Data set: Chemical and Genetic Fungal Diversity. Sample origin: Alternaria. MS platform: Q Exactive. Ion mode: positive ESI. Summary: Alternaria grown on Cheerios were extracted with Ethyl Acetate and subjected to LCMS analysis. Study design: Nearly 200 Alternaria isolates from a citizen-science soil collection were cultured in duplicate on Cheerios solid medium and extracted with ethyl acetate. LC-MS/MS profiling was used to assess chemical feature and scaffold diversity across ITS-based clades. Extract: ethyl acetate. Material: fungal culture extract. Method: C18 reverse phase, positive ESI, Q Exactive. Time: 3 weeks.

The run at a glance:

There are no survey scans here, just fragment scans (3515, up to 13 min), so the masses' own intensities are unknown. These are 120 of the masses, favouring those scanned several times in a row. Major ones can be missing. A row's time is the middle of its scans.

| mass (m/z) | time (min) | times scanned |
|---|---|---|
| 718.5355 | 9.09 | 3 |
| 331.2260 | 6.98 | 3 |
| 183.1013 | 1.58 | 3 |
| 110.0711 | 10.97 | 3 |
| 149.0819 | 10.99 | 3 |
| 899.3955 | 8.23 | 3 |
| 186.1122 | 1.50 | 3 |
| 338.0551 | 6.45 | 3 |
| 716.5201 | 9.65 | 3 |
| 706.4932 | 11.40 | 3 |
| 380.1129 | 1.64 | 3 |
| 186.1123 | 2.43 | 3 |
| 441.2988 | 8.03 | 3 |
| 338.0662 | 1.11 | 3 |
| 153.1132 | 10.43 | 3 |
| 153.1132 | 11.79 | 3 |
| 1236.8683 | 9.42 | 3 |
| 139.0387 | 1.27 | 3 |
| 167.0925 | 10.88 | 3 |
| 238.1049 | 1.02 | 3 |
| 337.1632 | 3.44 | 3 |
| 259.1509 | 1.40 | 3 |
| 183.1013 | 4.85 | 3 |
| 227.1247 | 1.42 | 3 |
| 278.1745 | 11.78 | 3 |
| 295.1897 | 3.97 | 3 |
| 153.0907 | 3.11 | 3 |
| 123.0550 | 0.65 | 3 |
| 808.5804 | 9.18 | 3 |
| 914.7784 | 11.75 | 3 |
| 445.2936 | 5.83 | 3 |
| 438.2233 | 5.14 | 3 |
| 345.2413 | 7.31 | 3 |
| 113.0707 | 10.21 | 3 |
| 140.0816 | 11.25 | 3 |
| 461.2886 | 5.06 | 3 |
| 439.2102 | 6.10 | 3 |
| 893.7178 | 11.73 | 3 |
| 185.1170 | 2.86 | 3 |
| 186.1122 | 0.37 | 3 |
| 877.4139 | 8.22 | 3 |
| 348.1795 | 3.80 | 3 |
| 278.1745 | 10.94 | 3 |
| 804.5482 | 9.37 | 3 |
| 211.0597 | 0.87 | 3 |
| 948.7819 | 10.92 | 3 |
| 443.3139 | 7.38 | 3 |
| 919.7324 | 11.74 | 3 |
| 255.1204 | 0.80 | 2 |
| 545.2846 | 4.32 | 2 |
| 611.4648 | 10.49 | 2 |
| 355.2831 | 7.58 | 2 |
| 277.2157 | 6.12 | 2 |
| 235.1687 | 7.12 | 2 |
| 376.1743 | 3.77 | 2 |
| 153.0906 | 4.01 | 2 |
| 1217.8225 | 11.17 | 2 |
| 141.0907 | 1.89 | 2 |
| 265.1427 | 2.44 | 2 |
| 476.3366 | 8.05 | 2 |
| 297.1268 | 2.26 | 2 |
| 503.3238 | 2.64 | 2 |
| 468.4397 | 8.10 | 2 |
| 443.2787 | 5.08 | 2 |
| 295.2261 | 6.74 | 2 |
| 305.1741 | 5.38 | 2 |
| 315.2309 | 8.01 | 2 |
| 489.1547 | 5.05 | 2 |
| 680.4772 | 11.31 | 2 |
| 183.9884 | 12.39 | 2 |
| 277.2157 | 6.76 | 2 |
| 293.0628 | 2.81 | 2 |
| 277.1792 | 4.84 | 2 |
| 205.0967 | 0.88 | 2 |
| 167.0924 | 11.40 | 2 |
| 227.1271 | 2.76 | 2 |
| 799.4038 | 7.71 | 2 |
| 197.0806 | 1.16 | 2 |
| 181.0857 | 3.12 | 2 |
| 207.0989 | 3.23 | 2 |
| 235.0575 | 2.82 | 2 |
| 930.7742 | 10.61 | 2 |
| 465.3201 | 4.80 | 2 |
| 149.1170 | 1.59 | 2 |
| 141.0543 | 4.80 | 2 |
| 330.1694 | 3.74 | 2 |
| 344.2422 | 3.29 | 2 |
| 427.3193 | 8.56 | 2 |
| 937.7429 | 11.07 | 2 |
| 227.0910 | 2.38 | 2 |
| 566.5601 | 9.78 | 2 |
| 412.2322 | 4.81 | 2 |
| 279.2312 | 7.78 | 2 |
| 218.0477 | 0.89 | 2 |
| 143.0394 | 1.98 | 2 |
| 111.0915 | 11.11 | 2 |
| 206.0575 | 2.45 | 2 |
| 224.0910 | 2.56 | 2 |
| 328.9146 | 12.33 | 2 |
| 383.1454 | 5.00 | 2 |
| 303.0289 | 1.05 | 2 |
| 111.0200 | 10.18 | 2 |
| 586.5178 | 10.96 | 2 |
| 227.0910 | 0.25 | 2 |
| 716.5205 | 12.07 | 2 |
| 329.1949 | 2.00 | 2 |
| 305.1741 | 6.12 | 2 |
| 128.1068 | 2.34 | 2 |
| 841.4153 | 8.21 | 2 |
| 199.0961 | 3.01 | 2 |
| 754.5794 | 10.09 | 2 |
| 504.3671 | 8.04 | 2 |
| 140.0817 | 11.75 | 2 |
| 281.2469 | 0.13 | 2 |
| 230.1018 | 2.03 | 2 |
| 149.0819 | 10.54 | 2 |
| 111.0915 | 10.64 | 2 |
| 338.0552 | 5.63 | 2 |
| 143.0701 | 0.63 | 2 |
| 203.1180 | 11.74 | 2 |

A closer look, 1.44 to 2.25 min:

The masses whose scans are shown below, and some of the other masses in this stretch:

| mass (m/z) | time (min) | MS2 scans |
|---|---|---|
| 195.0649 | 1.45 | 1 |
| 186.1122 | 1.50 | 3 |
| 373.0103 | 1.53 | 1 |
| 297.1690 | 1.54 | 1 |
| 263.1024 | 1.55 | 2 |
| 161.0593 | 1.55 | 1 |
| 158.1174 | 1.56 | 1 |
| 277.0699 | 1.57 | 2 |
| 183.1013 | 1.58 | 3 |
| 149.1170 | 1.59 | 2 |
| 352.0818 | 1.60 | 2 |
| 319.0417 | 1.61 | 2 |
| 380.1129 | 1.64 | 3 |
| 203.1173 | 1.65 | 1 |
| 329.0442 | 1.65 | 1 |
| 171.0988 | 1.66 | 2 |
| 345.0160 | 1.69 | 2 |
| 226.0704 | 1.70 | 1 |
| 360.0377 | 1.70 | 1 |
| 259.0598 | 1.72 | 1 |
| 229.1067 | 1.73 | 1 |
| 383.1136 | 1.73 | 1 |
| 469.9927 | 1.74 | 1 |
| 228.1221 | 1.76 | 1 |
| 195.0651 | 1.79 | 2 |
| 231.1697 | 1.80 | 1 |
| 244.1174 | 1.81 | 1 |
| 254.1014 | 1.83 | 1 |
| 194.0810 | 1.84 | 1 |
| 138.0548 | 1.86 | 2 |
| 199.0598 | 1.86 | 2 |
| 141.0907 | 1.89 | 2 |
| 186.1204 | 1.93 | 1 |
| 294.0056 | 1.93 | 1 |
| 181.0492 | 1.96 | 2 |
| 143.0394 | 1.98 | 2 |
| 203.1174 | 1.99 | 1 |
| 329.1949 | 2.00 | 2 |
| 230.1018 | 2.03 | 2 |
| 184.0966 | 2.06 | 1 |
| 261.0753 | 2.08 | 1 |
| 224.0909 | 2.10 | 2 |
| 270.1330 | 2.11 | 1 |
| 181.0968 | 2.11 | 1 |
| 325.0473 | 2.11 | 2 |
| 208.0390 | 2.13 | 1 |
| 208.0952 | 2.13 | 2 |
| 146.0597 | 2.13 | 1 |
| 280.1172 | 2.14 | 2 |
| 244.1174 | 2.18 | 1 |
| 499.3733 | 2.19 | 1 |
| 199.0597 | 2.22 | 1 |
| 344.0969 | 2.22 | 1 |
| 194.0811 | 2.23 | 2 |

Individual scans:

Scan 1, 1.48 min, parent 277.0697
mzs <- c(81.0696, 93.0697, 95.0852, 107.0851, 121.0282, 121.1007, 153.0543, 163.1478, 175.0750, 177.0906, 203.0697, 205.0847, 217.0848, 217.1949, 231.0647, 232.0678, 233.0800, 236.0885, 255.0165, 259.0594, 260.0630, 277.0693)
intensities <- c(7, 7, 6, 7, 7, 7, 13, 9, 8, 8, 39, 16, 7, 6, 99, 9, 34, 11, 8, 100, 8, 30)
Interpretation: Ion C14H13O6+, likely [M+H]+ of C14H12O6; structure open.
Peaks:
81.0696: C6H9+
93.0697: C7H9+
121.0282: C7H5O2+
153.0543: C8H9O3+
175.0750: C11H11O2+
177.0906: C11H13O2+
203.0697: C12H11O3+
205.0847: C12H13O3+
231.0647: C13H11O4+
233.0800: C13H13O4+
259.0594: C14H11O5+
277.0693: precursor

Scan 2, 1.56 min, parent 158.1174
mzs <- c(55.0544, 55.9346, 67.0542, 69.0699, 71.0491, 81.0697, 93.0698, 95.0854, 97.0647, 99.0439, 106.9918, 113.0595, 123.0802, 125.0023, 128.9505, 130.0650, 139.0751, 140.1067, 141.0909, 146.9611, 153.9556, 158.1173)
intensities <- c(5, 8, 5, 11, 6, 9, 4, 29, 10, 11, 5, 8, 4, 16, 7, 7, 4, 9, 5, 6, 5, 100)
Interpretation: Ion formula C8H16NO2+; adduct and structure open.
Peaks:
55.0544: C4H7+
67.0542: C5H7+
69.0699: C5H9+
71.0491: C4H7O+
81.0697: C6H9+
93.0698: C7H9+
95.0854: C7H11+
97.0647: C6H9O+
99.0439: C5H7O2+
113.0595: C6H9O2+
123.0802: C8H11O+
141.0909: C8H13O2+
158.1173: precursor

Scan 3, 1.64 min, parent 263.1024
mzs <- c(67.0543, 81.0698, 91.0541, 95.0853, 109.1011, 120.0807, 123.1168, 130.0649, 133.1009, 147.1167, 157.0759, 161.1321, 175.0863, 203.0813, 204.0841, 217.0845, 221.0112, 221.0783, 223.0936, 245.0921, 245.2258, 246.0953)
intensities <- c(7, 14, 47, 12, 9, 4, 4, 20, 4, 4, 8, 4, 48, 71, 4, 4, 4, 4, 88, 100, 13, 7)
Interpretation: Ion C13H15N2O4+, likely [M+H]+ of C13H14N2O4; structure open. Likely class: Carboxylic acids and derivatives.
Candidates for C13H14N2O4 [M+H]+, with the chance of each:
O=C(O)CC1NC(=O)C(Cc2ccccc2)NC1=O 0.46
none of these 0.54
Peaks:
67.0543: C5H7+
81.0698: C6H9+
91.0541: C7H7+
95.0853: C7H11+
120.0807: C8H10N+
130.0649: C9H8N+
133.1009: C10H13+
147.1167: C11H15+
157.0759: C10H9N2+
175.0863: C10H11N2O+
203.0813: C11H11N2O2+
245.0921: C13H13N2O3+

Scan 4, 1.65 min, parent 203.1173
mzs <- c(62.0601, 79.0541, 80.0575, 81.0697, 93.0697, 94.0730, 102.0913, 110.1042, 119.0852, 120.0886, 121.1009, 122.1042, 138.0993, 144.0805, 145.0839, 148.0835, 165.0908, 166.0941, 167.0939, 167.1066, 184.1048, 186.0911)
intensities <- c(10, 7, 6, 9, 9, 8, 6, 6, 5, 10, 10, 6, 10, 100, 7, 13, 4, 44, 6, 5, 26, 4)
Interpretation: Ion formula C12H15N2O+; adduct and structure open. Likely class: Indoles and derivatives.
Candidates for C12H14N2O [M+H]+, with the chance of each:
N-Acetyltryptamine, CC(=O)NCCc1c[nH]c2ccccc12 0.10
none of these 0.90
Peaks:
62.0601: C2H8NO+
79.0541: C6H7+
81.0697: C6H9+
93.0697: C7H9+
119.0852: C9H11+
121.1009: C9H13+
144.0805: C10H10N+
186.0911: C12H12NO+

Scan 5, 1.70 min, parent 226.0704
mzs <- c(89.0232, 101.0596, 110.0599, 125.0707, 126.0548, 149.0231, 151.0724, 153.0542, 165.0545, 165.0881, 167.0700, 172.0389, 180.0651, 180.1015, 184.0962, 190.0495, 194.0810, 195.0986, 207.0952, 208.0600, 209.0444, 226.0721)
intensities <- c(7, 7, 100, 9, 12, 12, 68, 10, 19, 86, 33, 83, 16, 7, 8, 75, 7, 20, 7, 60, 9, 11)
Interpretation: Ion C10H12NO5+, likely [M+H]+ of C10H11NO5; structure open.
Candidates for C10H11NO5 [M+H]+, with the chance of each:
O=C(O)CC(O)C(=O)Nc1ccccc1O (in silico) 0.07
O=C(CC(O)C(=O)O)Nc1ccccc1O (in silico) 0.03
none of these 0.90
Peaks:
89.0232: C3H5O3+
101.0596: C5H9O2+
110.0599: C6H8NO+
126.0548: C6H8NO2+
149.0231: C8H5O3+
153.0542: C8H9O3+
165.0545: C9H9O3+
167.0700: C9H11O3+
172.0389: C10H6NO2+
180.0651: C9H10NO3+
190.0495: C10H8NO3+
208.0600: C10H10NO4+
209.0444: C10H9O5+
226.0721: precursor

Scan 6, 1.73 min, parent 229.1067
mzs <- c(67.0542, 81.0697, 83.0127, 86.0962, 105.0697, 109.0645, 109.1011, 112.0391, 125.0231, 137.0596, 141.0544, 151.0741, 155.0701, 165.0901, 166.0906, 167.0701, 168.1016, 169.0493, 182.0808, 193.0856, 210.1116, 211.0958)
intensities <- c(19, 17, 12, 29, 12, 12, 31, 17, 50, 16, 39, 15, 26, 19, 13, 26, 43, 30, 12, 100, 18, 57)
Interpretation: Best formula C11H16O5 as [M+H]+; not identified further.
Peaks:
67.0542: C5H7+
81.0697: C6H9+
83.0127: C4H3O2+
105.0697: C8H9+
109.0645: C7H9O+
109.1011: C8H13+
125.0231: C6H5O3+
137.0596: C8H9O2+
141.0544: C7H9O3+
151.0741: C9H11O2+
155.0701: C8H11O3+
165.0901: C10H13O2+
167.0701: C9H11O3+
169.0493: C8H9O4+
193.0856: C11H13O3+
211.0958: C11H15O4+

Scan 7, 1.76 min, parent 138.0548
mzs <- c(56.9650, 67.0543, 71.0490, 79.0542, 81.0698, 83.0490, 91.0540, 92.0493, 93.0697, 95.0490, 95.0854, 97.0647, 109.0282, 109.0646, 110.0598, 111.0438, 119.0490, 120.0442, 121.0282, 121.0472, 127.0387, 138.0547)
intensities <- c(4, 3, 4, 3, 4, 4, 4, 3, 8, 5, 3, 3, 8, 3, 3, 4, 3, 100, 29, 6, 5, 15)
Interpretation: Ion formula C7H8NO2+; adduct and structure open.
Peaks:
71.0490: C4H7O+
95.0490: C6H7O+
109.0282: C6H5O2+
120.0442: C7H6NO+
121.0282: C7H5O2+
138.0547: precursor

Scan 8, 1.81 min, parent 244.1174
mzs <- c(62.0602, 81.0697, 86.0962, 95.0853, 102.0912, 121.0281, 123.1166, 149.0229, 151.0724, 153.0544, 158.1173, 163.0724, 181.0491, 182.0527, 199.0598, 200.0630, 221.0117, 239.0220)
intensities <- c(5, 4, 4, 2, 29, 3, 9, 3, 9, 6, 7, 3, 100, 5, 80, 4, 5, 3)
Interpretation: Ion formula C11H18NO5+; adduct and structure open.
Peaks:
81.0697: C6H9+
123.1166: C9H15+
153.0544: C8H9O3+
158.1173: C8H16NO2+
181.0491: C9H9O4+
199.0598: C9H11O5+

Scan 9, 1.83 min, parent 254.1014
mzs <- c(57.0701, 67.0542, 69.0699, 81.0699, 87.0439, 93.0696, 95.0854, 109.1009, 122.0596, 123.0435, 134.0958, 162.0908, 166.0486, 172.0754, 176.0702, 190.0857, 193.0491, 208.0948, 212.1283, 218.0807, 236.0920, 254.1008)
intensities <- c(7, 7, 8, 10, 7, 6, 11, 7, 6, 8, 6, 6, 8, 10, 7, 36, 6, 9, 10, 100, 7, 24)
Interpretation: Ion formula C12H16NO5+; adduct and structure open.
Candidates for C12H15NO5 [M+H]+, with the chance of each:
O=Cc1ccc2n1CC1(CC(O)C(O)CO1)OC2 0.12
none of these 0.88
Peaks:
57.0701: C4H9+
67.0542: C5H7+
69.0699: C5H9+
81.0699: C6H9+
87.0439: C4H7O2+
93.0696: C7H9+
95.0854: C7H11+
109.1009: C8H13+
122.0596: C7H8NO+
123.0435: C7H7O2+
134.0958: C9H12N+
162.0908: C10H12NO+
166.0486: C8H8NO3+
172.0754: C11H10NO+
176.0702: C10H10NO2+
190.0857: C11H12NO2+
193.0491: C10H9O4+
218.0807: C12H12NO3+
236.0920: C12H14NO4+
254.1008: precursor

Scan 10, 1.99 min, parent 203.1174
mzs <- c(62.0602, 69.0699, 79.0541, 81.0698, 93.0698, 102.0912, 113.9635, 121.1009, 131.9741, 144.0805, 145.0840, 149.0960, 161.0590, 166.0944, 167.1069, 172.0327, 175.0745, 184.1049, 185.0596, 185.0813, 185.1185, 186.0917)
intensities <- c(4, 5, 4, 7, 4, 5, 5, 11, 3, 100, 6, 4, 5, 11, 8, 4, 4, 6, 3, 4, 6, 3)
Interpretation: Ion formula C12H15N2O+; adduct and structure open. Likely class: Indoles and derivatives.
Candidates for C12H14N2O [M+H]+, with the chance of each:
N-Acetyltryptamine, CC(=O)NCCc1c[nH]c2ccccc12 0.10
none of these 0.90
Peaks:
69.0699: C5H9+
79.0541: C6H7+
81.0698: C6H9+
93.0698: C7H9+
121.1009: C9H13+
144.0805: C10H10N+
149.0960: C10H13O+

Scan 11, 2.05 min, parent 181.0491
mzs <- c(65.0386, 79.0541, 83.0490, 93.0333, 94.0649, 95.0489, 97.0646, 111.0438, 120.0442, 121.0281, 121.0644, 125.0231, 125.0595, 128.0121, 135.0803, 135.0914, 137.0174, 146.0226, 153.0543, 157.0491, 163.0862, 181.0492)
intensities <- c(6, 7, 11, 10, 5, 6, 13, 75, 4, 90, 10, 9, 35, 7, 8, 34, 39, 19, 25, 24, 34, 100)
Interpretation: Ion formula C9H9O4+; adduct and structure open.
Peaks:
65.0386: C5H5+
79.0541: C6H7+
83.0490: C5H7O+
93.0333: C6H5O+
95.0489: C6H7O+
97.0646: C6H9O+
111.0438: C6H7O2+
121.0281: C7H5O2+
125.0231: C6H5O3+
125.0595: C7H9O2+
153.0543: C8H9O3+
181.0492: precursor

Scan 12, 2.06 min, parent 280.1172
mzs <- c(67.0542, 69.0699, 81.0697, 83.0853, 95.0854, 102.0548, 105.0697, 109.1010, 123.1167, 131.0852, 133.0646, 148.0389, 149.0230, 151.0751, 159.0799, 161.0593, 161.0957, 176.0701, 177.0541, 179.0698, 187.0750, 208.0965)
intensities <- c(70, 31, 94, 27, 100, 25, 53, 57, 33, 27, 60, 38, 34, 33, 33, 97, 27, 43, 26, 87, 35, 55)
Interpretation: Best ion formula, uncertain: C14H18NO5+.
Candidates for C14H17NO5 [M+H]+, with the chance of each:
C=C1C(O)C2(C(=O)N1OC)C(=CCC)C=CC(=O)C2O 0.21
none of these 0.79
Peaks:
67.0542: C5H7+
69.0699: C5H9+
81.0697: C6H9+
83.0853: C6H11+
95.0854: C7H11+
102.0548: C4H8NO2+
105.0697: C8H9+
109.1010: C8H13+
123.1167: C9H15+
131.0852: C10H11+
133.0646: C9H9O+
148.0389: C8H6NO2+
149.0230: C8H5O3+
151.0751: C9H11O2+
159.0799: C11H11O+
161.0593: C10H9O2+
161.0957: C11H13O+
176.0701: C10H10NO2+
177.0541: C10H9O3+
179.0698: C10H11O3+
187.0750: C12H11O2+
208.0965: C11H14NO3+

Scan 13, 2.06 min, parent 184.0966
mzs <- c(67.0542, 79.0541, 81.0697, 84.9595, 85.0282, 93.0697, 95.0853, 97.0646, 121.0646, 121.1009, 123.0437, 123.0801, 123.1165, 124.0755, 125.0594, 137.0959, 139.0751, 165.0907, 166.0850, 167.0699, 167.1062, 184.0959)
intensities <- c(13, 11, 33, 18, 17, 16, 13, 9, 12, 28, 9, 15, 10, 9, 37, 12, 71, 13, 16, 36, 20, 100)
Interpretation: Ion formula C9H14NO3+; adduct and structure open.
Peaks:
67.0542: C5H7+
79.0541: C6H7+
81.0697: C6H9+
85.0282: C4H5O2+
93.0697: C7H9+
95.0853: C7H11+
97.0646: C6H9O+
121.0646: C8H9O+
123.0437: C7H7O2+
123.0801: C8H11O+
124.0755: C7H10NO+
125.0594: C7H9O2+
139.0751: C8H11O2+
166.0850: C9H12NO2+
167.0699: C9H11O3+
184.0959: precursor

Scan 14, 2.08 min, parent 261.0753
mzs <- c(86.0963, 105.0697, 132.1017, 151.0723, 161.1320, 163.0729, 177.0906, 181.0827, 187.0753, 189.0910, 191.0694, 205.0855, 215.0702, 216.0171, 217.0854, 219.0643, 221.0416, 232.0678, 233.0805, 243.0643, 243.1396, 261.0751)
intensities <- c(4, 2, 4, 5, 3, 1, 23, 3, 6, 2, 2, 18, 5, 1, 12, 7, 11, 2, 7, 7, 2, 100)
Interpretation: C14H13O5+ fits the precursor's mass; [M+H]+ of C14H12O5. Structure not assigned.
Peaks:
105.0697: C8H9+
177.0906: C11H13O2+
187.0753: C12H11O2+
189.0910: C12H13O2+
191.0694: C11H11O3+
205.0855: C12H13O3+
215.0702: C13H11O3+
217.0854: C13H13O3+
219.0643: C12H11O4+
233.0805: C13H13O4+
243.0643: C14H11O4+
261.0751: precursor

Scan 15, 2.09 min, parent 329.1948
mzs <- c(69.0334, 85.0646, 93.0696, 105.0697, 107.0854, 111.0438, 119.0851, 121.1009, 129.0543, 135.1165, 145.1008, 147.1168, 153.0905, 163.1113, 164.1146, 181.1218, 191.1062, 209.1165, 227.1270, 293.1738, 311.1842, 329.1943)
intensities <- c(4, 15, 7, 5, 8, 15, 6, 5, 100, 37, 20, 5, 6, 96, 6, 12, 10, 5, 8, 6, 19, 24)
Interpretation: Ion formula C17H29O6+; adduct and structure open.
Peaks:
69.0334: C4H5O+
85.0646: C5H9O+
93.0696: C7H9+
105.0697: C8H9+
107.0854: C8H11+
111.0438: C6H7O2+
119.0851: C9H11+
121.1009: C9H13+
129.0543: C6H9O3+
135.1165: C10H15+
145.1008: C11H13+
147.1168: C11H15+
153.0905: C9H13O2+
163.1113: C11H15O+
181.1218: C11H17O2+
209.1165: C12H17O3+
227.1270: C12H19O4+
293.1738: C17H25O4+
311.1842: C17H27O5+
329.1943: precursor

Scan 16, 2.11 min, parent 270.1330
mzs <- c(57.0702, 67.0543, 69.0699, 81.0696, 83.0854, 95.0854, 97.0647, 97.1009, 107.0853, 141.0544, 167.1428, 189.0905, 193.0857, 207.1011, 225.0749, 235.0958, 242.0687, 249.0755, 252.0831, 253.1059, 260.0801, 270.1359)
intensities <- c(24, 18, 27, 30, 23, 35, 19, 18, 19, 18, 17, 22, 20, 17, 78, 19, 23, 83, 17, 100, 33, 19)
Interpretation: Ion C13H20NO5+, likely [M+NH4]+ of C13H16O5; structure open.
Peaks:
57.0702: C4H9+
67.0543: C5H7+
69.0699: C5H9+
81.0696: C6H9+
83.0854: C6H11+
95.0854: C7H11+
97.0647: C6H9O+
97.1009: C7H13+
107.0853: C8H11+
141.0544: C7H9O3+
167.1428: C11H19O+
189.0905: C12H13O2+
193.0857: C11H13O3+
207.1011: C12H15O3+
225.0749: C11H13O5+
235.0958: C13H15O4+
253.1059: C13H17O5+
270.1359: precursor

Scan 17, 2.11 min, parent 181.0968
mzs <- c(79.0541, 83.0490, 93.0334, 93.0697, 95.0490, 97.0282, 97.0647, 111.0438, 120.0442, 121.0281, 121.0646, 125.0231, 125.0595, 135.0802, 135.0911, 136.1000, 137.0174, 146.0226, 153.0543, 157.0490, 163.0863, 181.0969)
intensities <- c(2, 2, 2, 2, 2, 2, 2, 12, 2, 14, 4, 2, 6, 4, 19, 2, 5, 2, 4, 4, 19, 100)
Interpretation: Ion formula C9H13N2O2+; adduct and structure open.
Peaks:
79.0541: C6H7+
83.0490: C5H7O+
93.0334: C6H5O+
93.0697: C7H9+
95.0490: C6H7O+
97.0282: C5H5O2+
97.0647: C6H9O+
111.0438: C6H7O2+
120.0442: C7H6NO+
121.0281: C7H5O2+
121.0646: C8H9O+
125.0595: C7H9O2+
135.0911: C8H11N2+
136.1000: C8H12N2+•
163.0863: C9H11N2O+
181.0969: precursor

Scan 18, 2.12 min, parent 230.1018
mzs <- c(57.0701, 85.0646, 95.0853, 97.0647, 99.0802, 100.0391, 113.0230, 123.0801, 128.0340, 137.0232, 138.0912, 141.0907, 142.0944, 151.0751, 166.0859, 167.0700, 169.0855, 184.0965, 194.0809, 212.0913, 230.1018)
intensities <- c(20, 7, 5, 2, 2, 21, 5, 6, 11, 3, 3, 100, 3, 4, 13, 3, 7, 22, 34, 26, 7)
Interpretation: Ion C10H16NO5+, likely [M+H]+ of C10H15NO5; structure open.
Peaks:
57.0701: C4H9+
85.0646: C5H9O+
95.0853: C7H11+
100.0391: C4H6NO2+
113.0230: C5H5O3+
123.0801: C8H11O+
128.0340: C5H6NO3+
141.0907: C8H13O2+
151.0751: C9H11O2+
166.0859: C9H12NO2+
169.0855: C9H13O3+
184.0965: C9H14NO3+
194.0809: C10H12NO3+
212.0913: C10H14NO4+
230.1018: precursor

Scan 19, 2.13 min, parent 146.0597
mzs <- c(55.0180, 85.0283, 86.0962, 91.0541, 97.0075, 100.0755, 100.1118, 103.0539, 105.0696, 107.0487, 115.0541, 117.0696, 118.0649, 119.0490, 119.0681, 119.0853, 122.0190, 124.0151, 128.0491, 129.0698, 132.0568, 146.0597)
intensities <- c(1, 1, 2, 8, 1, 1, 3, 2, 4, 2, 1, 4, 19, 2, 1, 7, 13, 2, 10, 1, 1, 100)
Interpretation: Ion formula C9H8NO+; adduct and structure open.
Peaks:
55.0180: C3H3O+
91.0541: C7H7+
103.0539: C8H7+
107.0487: C7H7O+
118.0649: C8H8N+
119.0490: C8H7O+
128.0491: C9H6N+
146.0597: precursor

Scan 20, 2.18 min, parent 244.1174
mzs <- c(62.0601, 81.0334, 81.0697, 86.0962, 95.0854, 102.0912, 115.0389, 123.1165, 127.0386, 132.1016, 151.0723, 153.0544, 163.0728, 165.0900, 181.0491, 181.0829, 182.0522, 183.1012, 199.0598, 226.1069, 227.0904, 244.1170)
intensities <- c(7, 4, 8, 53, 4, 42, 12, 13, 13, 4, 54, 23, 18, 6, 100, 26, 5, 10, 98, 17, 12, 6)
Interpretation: Ion formula C11H18NO5+; adduct and structure open.
Peaks:
81.0334: C5H5O+
81.0697: C6H9+
95.0854: C7H11+
115.0389: C5H7O3+
123.1165: C9H15+
127.0386: C6H7O3+
153.0544: C8H9O3+
165.0900: C10H13O2+
181.0491: C9H9O4+
183.1012: C10H15O3+
199.0598: C9H11O5+
226.1069: C11H16NO4+
227.0904: C11H15O5+
244.1170: precursor

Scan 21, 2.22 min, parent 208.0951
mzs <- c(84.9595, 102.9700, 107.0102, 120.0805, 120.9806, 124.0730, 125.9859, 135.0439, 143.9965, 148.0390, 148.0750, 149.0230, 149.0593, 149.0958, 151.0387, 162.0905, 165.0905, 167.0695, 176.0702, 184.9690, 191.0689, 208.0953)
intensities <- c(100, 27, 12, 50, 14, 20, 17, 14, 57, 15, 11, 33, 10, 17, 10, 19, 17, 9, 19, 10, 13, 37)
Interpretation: Mass differences fit CH4O to 176.0702, HNCO to 165.0905, CH2O2 to 162.0905, C3H9N to 149.0230. Low-mass fragments fit 149.0958 C10H13O+, 120.0805 C8H10N+. No formula scored well. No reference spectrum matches.

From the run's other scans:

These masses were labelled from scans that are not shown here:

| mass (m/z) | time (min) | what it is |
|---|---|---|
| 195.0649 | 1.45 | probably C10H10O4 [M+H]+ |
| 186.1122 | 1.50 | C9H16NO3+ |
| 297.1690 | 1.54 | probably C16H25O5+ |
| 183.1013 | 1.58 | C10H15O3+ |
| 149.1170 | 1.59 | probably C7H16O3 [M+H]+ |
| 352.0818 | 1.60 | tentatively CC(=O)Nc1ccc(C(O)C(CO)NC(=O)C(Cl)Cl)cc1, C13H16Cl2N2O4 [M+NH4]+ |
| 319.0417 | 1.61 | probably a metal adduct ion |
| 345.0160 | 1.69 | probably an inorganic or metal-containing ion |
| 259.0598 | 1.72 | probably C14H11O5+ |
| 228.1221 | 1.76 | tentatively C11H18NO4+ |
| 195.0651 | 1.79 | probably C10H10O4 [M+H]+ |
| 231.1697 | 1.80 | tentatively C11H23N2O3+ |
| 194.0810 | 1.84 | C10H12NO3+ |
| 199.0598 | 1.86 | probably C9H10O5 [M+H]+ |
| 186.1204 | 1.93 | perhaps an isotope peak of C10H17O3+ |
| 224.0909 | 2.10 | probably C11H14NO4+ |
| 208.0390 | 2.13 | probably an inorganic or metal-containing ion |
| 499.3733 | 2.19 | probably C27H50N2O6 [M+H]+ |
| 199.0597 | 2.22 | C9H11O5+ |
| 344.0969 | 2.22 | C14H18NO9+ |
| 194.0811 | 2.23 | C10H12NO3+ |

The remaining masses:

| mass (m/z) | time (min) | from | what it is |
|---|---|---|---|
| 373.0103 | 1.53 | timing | probably [M+K]+ of the molecule that gives 352.0818 (tentatively CC(=O)Nc1ccc(C(O)C(CO)NC(=O)C(Cl)Cl)cc1) |
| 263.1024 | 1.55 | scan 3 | probably C13H14N2O4 [M+H]+ |
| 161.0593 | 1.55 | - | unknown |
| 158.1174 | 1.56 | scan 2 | C8H16NO2+ |
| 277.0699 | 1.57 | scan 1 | probably C14H12O6 [M+H]+ |
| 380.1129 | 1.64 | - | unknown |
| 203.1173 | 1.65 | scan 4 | C12H15N2O+ |
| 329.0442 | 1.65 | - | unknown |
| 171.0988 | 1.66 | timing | probably [M+Na]+ of the molecule that gives 149.1170 (C7H16O3) |
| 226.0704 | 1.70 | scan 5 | probably C10H11NO5 [M+H]+ |
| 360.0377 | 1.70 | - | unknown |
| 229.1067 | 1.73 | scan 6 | probably C11H16O5 [M+H]+ |
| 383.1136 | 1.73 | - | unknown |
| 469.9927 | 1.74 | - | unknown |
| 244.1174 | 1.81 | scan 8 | C11H18NO5+ |
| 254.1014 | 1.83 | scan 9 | C12H16NO5+ |
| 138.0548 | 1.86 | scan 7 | C7H8NO2+ |
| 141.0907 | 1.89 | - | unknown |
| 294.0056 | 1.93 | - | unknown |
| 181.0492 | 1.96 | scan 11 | C9H9O4+ |
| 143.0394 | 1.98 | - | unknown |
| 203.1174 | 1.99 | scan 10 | C12H15N2O+ |
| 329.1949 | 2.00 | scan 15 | C17H29O6+ |
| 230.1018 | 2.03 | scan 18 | probably C10H15NO5 [M+H]+ |
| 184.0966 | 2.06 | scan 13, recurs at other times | C9H14NO3+ (perhaps background, or a peak's tail) |
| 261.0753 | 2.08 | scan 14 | probably C14H12O5 [M+H]+ |
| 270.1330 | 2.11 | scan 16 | probably C13H16O5 [M+NH4]+ |
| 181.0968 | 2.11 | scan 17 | C9H13N2O2+ |
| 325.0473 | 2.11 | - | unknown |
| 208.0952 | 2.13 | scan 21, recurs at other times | unknown (perhaps background, or a peak's tail) |
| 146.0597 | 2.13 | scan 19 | C9H8NO+ |
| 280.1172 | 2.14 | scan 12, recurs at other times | tentatively C14H18NO5+ (perhaps background, or a peak's tail) |
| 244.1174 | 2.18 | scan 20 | C11H18NO5+ |

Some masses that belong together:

- At 1.59 min, 2 masses probably come from one molecule, C7H16O3: 149.1170 [M+H]+ and 171.0988 [M+Na]+.
- At 1.60 min, 2 masses probably come from one molecule, tentatively CC(=O)Nc1ccc(C(O)C(CO)NC(=O)C(Cl)Cl)cc1 (C13H16Cl2N2O4): 352.0818 [M+NH4]+ and 373.0103 [M+K]+.